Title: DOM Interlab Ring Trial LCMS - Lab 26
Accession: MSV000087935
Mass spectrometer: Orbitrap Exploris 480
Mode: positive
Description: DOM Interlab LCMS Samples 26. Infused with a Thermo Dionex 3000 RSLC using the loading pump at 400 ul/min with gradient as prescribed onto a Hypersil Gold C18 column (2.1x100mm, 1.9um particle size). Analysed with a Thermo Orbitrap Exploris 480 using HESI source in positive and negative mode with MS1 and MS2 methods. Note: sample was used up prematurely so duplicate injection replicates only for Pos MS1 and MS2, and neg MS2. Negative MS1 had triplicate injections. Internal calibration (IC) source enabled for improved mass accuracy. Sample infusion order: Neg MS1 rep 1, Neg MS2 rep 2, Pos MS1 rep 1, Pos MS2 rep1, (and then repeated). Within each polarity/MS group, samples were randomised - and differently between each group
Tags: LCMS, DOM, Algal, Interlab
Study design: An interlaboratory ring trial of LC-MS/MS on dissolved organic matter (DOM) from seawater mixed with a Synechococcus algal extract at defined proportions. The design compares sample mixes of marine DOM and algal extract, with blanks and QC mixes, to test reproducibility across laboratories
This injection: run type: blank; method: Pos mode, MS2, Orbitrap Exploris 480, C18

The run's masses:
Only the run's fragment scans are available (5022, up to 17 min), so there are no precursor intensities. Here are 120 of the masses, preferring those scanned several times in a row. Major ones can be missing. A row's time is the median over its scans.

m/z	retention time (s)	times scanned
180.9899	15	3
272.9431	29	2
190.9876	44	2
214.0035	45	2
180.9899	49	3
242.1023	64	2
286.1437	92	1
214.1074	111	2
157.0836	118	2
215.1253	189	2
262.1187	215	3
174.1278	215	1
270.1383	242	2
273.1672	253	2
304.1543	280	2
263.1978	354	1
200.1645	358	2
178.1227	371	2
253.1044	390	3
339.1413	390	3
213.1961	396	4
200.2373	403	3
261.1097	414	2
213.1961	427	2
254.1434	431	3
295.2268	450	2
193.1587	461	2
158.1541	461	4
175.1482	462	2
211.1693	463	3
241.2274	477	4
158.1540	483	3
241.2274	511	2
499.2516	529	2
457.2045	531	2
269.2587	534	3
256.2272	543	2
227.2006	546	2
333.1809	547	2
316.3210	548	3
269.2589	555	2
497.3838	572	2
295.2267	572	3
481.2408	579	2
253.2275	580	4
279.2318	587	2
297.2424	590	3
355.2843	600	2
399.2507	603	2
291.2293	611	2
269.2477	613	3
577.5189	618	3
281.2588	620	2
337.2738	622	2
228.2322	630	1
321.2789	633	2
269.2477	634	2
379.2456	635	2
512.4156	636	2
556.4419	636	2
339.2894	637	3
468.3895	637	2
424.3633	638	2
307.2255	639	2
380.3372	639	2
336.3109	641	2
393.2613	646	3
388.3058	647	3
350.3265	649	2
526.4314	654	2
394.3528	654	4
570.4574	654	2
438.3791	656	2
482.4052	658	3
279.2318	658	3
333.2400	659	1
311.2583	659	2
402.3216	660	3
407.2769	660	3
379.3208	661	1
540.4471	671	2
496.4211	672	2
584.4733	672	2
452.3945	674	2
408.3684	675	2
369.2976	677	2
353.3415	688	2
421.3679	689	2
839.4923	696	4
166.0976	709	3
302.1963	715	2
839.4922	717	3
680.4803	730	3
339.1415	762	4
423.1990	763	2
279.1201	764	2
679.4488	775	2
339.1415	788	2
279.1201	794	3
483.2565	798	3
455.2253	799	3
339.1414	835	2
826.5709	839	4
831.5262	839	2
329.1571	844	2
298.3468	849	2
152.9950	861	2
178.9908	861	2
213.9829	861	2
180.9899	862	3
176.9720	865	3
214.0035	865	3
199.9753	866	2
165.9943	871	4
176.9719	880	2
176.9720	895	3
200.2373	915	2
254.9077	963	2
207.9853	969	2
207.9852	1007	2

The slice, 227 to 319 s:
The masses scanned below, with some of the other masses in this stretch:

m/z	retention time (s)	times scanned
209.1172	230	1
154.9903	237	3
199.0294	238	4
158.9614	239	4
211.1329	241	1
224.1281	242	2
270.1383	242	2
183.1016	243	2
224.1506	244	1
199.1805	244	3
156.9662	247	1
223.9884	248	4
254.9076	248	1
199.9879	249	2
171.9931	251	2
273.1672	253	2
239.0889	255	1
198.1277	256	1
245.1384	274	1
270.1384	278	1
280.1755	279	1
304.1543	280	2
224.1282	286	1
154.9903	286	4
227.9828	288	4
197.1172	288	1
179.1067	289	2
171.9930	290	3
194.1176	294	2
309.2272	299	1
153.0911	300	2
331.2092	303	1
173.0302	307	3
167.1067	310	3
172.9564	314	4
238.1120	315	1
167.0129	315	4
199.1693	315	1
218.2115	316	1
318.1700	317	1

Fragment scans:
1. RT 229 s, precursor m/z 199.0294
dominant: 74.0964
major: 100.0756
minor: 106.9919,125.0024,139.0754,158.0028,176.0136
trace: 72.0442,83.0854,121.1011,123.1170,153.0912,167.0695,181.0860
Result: No confident formula. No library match.

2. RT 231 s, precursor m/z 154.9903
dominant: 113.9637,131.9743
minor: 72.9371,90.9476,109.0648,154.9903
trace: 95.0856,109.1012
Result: Reads as inorganic or metal-containing ion.

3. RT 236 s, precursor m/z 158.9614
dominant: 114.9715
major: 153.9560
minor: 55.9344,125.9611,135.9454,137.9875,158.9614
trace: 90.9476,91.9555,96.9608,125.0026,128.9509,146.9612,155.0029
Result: Reads as salt cluster ion.

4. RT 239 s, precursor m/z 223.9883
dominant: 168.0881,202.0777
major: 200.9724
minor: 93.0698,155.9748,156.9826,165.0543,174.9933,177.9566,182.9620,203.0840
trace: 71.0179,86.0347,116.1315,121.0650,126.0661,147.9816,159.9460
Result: Reads as metal adduct ion.

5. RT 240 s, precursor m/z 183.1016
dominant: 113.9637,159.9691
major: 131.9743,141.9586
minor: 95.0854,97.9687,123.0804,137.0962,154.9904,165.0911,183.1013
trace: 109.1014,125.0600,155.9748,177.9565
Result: Composition C10H15O3+; not identified further. This scan alone may not settle the call. Much of the strong signal is not assigned to this ion.

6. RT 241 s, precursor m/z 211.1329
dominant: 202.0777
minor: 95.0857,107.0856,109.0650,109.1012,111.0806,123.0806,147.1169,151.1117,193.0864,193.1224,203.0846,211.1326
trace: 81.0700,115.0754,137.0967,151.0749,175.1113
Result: C12H19O3+; most likely C12H18O3 as [M+H]+. No structure assigned. Much of the strong signal is not assigned to this ion.

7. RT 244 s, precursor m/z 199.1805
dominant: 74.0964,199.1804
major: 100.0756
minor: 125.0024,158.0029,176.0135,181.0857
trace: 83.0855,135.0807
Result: [M+H]+ of C11H22N2O; a weak lead is 3-cyclohexyl-1,1-diethylurea, CCN(CC)C(=O)NC1CCCCC1 or something close to it. Likely class: Organic carbonic acids and derivatives.
Annotated peaks:
74.0964 C4H12N+
83.0855 C6H11+
100.0756 C5H10NO+ (loss of C6H13N)
199.1804 C11H23N2O+ (precursor)
Possible structures for C11H22N2O [M+H]+ (probability):
3-cyclohexyl-1,1-diethylurea, CCN(CC)C(=O)NC1CCCCC1, p=0.47
something else, p=0.53

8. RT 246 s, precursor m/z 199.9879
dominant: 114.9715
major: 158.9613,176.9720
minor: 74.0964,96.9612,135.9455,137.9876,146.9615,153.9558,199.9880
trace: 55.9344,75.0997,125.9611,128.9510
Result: Reads as inorganic or metal-containing ion.

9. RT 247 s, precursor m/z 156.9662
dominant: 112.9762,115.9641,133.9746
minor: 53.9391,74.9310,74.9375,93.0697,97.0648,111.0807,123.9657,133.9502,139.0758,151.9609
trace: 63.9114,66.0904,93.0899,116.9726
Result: Reads as inorganic or metal-containing ion.

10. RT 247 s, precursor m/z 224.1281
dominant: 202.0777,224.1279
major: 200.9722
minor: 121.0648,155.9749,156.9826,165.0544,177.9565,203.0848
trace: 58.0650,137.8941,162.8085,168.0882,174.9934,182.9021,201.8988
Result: Ion formula probably C12H18NO3+. Another ion of the same compound would help confirm this. Much of the strong signal is not assigned to this ion.

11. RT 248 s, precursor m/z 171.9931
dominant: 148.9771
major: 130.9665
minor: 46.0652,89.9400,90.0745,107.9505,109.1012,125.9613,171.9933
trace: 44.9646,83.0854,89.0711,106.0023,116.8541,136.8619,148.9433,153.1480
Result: Reads as inorganic or metal-containing ion.

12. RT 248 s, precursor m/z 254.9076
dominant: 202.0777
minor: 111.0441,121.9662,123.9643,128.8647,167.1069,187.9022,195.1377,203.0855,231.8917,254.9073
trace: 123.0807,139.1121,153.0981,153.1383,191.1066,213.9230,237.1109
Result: No confident formula. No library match.

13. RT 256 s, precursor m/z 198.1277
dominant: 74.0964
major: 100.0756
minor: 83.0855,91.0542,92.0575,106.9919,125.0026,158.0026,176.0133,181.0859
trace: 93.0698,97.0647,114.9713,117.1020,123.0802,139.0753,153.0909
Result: Ion formula probably C14H16N+. The call may need more than this one scan.

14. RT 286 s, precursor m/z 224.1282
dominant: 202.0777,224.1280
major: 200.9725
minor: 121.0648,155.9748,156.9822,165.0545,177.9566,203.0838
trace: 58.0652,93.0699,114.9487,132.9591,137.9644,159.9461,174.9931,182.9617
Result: Ion formula probably C12H18NO3+. Another ion of the same compound would help confirm this. Much of the strong signal is not assigned to this ion.

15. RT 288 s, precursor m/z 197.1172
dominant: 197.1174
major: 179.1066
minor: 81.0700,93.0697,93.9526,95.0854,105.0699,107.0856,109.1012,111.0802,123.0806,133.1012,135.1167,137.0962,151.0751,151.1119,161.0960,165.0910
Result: Formula C11H16O3, ion [M+H]+. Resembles Loliolide (CC1(C)CC(O)CC2(C)OC(=O)C=C12) but not peak for peak; possibly an isomer. (Organoheterocyclic compounds / Benzofurans).
Annotated peaks:
81.0700 C6H9+
93.0697 C7H9+
95.0854 C7H11+
105.0699 C8H9+ (loss of C3H8O3)
107.0856 C8H11+ (loss of C3H6O3)
109.1012 C8H13+ (loss of C3H4O3)
133.1012 C10H13+ (loss of CH2O2 + H2O)
135.1167 C10H15+ (loss of CH2O3)
137.0962 C9H13O+ (loss of C2H4O2)
151.0751 C9H11O2+ (loss of C2H6O)
151.1119 C10H15O+ (loss of CH2O2)
161.0960 C11H13O+ (loss of 2 H2O)
179.1066 C11H15O2+ (loss of H2O)
197.1174 C11H17O3+ (precursor)

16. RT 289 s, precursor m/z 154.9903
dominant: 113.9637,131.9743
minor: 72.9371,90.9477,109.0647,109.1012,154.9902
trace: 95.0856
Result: Reads as inorganic or metal-containing ion.

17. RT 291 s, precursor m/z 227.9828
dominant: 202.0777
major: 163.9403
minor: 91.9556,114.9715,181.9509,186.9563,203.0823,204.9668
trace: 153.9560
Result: Reads as inorganic or metal-containing ion.

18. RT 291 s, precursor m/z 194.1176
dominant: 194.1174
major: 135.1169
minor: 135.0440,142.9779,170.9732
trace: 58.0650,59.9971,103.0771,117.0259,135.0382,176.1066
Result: C11H16NO2+; most likely C11H15NO2 as [M+H]+. No structure assigned.
Annotated peaks:
58.0650 C3H8N+
135.0440 C8H7O2+ (loss of C3H9N)
135.1169 C10H15+ (loss of CHNO2)
176.1066 C11H14NO+ (loss of H2O)
194.1174 C11H16NO2+ (precursor)
Possible structures for C11H15NO2 [M+H]+ (probability):
1,3-Benzodioxolylbutanamine, CCC(N)Cc1ccc2c(c1)OCO2, p=0.20
CNC(C)Cc1cccc(C(=O)O)c1 (in silico), p=0.03
something else, p=0.77

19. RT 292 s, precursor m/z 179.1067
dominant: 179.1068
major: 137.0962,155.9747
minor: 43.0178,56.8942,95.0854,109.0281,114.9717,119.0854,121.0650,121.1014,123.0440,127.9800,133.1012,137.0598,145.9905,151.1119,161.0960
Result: Composition C11H15O2+; not identified further.
Annotated peaks:
43.0178 C2H3O+
95.0854 C7H11+ (loss of C4H4O2)
109.0281 C6H5O2+ (loss of C5H10)
119.0854 C9H11+ (loss of C2H4O2)
121.0650 C8H9O+ (loss of C3H6O)
121.1014 C9H13+ (loss of C2H2O2)
123.0440 C7H7O2+ (loss of C4H8)
133.1012 C10H13+ (loss of CH2O2)
137.0598 C8H9O2+ (loss of C3H6)
137.0962 C9H13O+ (loss of C2H2O)
151.1119 C10H15O+ (loss of CO)
161.0960 C11H13O+ (loss of H2O)
179.1068 C11H15O2+ (precursor)

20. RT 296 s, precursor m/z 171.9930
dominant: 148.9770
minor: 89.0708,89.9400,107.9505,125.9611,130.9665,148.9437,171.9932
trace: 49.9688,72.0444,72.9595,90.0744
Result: Reads as inorganic or metal-containing ion.

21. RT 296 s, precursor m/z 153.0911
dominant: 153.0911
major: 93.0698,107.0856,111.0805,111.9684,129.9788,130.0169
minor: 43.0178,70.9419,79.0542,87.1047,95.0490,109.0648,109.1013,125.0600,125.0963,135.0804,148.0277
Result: Composition C9H13O2+; not identified further.
Annotated peaks:
43.0178 C2H3O+
79.0542 C6H7+ (loss of C3H6O2)
93.0698 C7H9+ (loss of C2H4O2)
95.0490 C6H7O+ (loss of C3H6O)
107.0856 C8H11+ (loss of CH2O2)
109.0648 C7H9O+ (loss of C2H4O)
109.1013 C8H13+ (loss of CO2)
111.0805 C7H11O+ (loss of C2H2O)
125.0600 C7H9O2+ (loss of C2H4)
125.0963 C8H13O+ (loss of CO)
135.0804 C9H11O+ (loss of H2O)
153.0911 C9H13O2+ (precursor)

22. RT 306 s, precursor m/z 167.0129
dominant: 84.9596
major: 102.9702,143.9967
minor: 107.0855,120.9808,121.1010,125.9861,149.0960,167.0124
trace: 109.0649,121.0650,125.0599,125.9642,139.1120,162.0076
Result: Reads as inorganic or metal-containing ion. This scan alone may not settle the call.

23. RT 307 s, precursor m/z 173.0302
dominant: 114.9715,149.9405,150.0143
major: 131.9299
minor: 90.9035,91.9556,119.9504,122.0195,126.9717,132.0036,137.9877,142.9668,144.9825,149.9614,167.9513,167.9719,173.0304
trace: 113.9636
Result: Reads as inorganic or metal-containing ion.

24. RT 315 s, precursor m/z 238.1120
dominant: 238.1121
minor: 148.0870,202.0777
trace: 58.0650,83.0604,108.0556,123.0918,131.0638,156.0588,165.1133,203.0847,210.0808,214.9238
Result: [M+H]+ of C10H15N5S; a weak lead is CSc1nc(NC2CC2)nc(NC2CC2)n1 or something close to it. Likely class: Triazines.
Annotated peaks:
58.0650 C3H8N+
83.0604 C4H7N2+
108.0556 C5H6N3+
131.0638 C5H11N2S+
148.0870 C8H10N3+ (loss of C2H6N2S)
156.0588 C6H10N3S+ (loss of C4H6N2)
165.1133 C8H13N4+ (loss of C2H3NS)
210.0808 C8H12N5S+ (loss of C2H4)
238.1121 C10H16N5S+ (precursor)
Possible structures for C10H15N5S [M+H]+ (probability):
CSc1nc(NC2CC2)nc(NC2CC2)n1, p=0.41
C=CCNc1nc(NCC=C)nc(SC)n1, p=0.12
something else, p=0.47

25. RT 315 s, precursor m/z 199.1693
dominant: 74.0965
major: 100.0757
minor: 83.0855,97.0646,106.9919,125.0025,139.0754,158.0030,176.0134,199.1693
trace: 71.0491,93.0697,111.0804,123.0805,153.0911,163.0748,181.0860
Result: C12H23O2+; most likely C12H22O2 as [M+H]+. No structure assigned. Much of the strong signal is not assigned to this ion.

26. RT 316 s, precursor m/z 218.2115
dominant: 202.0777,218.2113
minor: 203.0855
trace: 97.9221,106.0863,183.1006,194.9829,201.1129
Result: Ion formula probably C12H28NO2+. Much of the strong signal is not assigned to this ion.

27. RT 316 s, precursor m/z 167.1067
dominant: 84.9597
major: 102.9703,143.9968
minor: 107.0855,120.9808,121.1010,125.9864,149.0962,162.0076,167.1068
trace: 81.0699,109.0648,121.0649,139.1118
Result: Ion formula probably C10H15O2+. Much of the strong signal is not assigned to this ion.

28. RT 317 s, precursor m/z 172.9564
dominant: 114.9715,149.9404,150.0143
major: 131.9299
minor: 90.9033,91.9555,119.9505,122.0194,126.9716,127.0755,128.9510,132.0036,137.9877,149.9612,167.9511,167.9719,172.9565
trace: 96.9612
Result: Reads as inorganic or metal-containing ion.

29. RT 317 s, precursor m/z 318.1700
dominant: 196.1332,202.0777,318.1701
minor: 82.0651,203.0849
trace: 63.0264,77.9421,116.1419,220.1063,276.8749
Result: Composition C18H24NO4+; not identified further. Likely class: Benzene and substituted derivatives.
Annotated peaks:
82.0651 C5H8N+
196.1332 C11H18NO2+
318.1701 C18H24NO4+ (precursor)

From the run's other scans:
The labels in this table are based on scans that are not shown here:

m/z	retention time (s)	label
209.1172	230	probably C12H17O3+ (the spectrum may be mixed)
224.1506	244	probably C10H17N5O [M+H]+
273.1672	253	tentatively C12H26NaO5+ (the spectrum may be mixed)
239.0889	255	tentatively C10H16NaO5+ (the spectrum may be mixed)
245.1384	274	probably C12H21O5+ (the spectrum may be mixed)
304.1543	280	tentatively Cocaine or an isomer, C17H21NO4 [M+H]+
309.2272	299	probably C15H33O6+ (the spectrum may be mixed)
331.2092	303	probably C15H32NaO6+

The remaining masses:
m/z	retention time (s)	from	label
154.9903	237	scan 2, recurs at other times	probably an inorganic or metal-containing ion (perhaps background, or a peak's tail)
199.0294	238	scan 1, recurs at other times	not assigned (perhaps background, or a peak's tail)
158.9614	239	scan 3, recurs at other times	probably a salt cluster ion (perhaps background, or a peak's tail)
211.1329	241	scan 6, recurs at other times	probably C12H18O3 [M+H]+ (the spectrum may be mixed) (perhaps background, or a peak's tail)
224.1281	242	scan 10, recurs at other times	tentatively C12H18NO3+ (the spectrum may be mixed) (perhaps background, or a peak's tail)
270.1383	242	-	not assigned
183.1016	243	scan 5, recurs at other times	probably C10H15O3+ (the spectrum may be mixed) (perhaps background, or a peak's tail)
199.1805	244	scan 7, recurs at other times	tentatively 3-cyclohexyl-1,1-diethylurea or an isomer, C11H22N2O [M+H]+ (perhaps background, or a peak's tail)
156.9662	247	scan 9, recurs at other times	probably an inorganic or metal-containing ion (perhaps background, or a peak's tail)
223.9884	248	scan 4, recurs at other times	probably a metal adduct ion (perhaps background, or a peak's tail)
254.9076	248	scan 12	not assigned
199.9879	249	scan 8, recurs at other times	probably an inorganic or metal-containing ion (perhaps background, or a peak's tail)
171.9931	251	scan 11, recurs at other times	probably an inorganic or metal-containing ion (perhaps background, or a peak's tail)
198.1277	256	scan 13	tentatively C14H16N+
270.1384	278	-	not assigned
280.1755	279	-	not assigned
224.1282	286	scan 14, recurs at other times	tentatively C12H18NO3+ (the spectrum may be mixed) (perhaps background, or a peak's tail)
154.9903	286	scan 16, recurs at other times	probably an inorganic or metal-containing ion (perhaps background, or a peak's tail)
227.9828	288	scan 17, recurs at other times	probably an inorganic or metal-containing ion (perhaps background, or a peak's tail)
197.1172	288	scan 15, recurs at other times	tentatively Loliolide or an isomer, C11H16O3 [M+H]+ (perhaps background, or a peak's tail)
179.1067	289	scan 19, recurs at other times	C11H15O2+ (perhaps background, or a peak's tail)
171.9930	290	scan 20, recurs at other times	probably an inorganic or metal-containing ion (perhaps background, or a peak's tail)
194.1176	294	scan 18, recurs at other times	probably C11H15NO2 [M+H]+ (perhaps background, or a peak's tail)
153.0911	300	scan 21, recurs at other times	C9H13O2+ (perhaps background, or a peak's tail)
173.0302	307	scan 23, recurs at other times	probably an inorganic or metal-containing ion (perhaps background, or a peak's tail)
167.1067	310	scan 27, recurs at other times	tentatively C10H15O2+ (the spectrum may be mixed) (perhaps background, or a peak's tail)
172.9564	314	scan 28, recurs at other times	probably an inorganic or metal-containing ion (perhaps background, or a peak's tail)
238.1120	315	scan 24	tentatively CSc1nc(NC2CC2)nc(NC2CC2)n1 or an isomer, C10H15N5S [M+H]+
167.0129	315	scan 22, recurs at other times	probably an inorganic or metal-containing ion (perhaps background, or a peak's tail)
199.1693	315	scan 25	probably C12H22O2 [M+H]+ (the spectrum may be mixed)
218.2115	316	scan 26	tentatively C12H28NO2+ (the spectrum may be mixed)
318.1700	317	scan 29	C18H24NO4+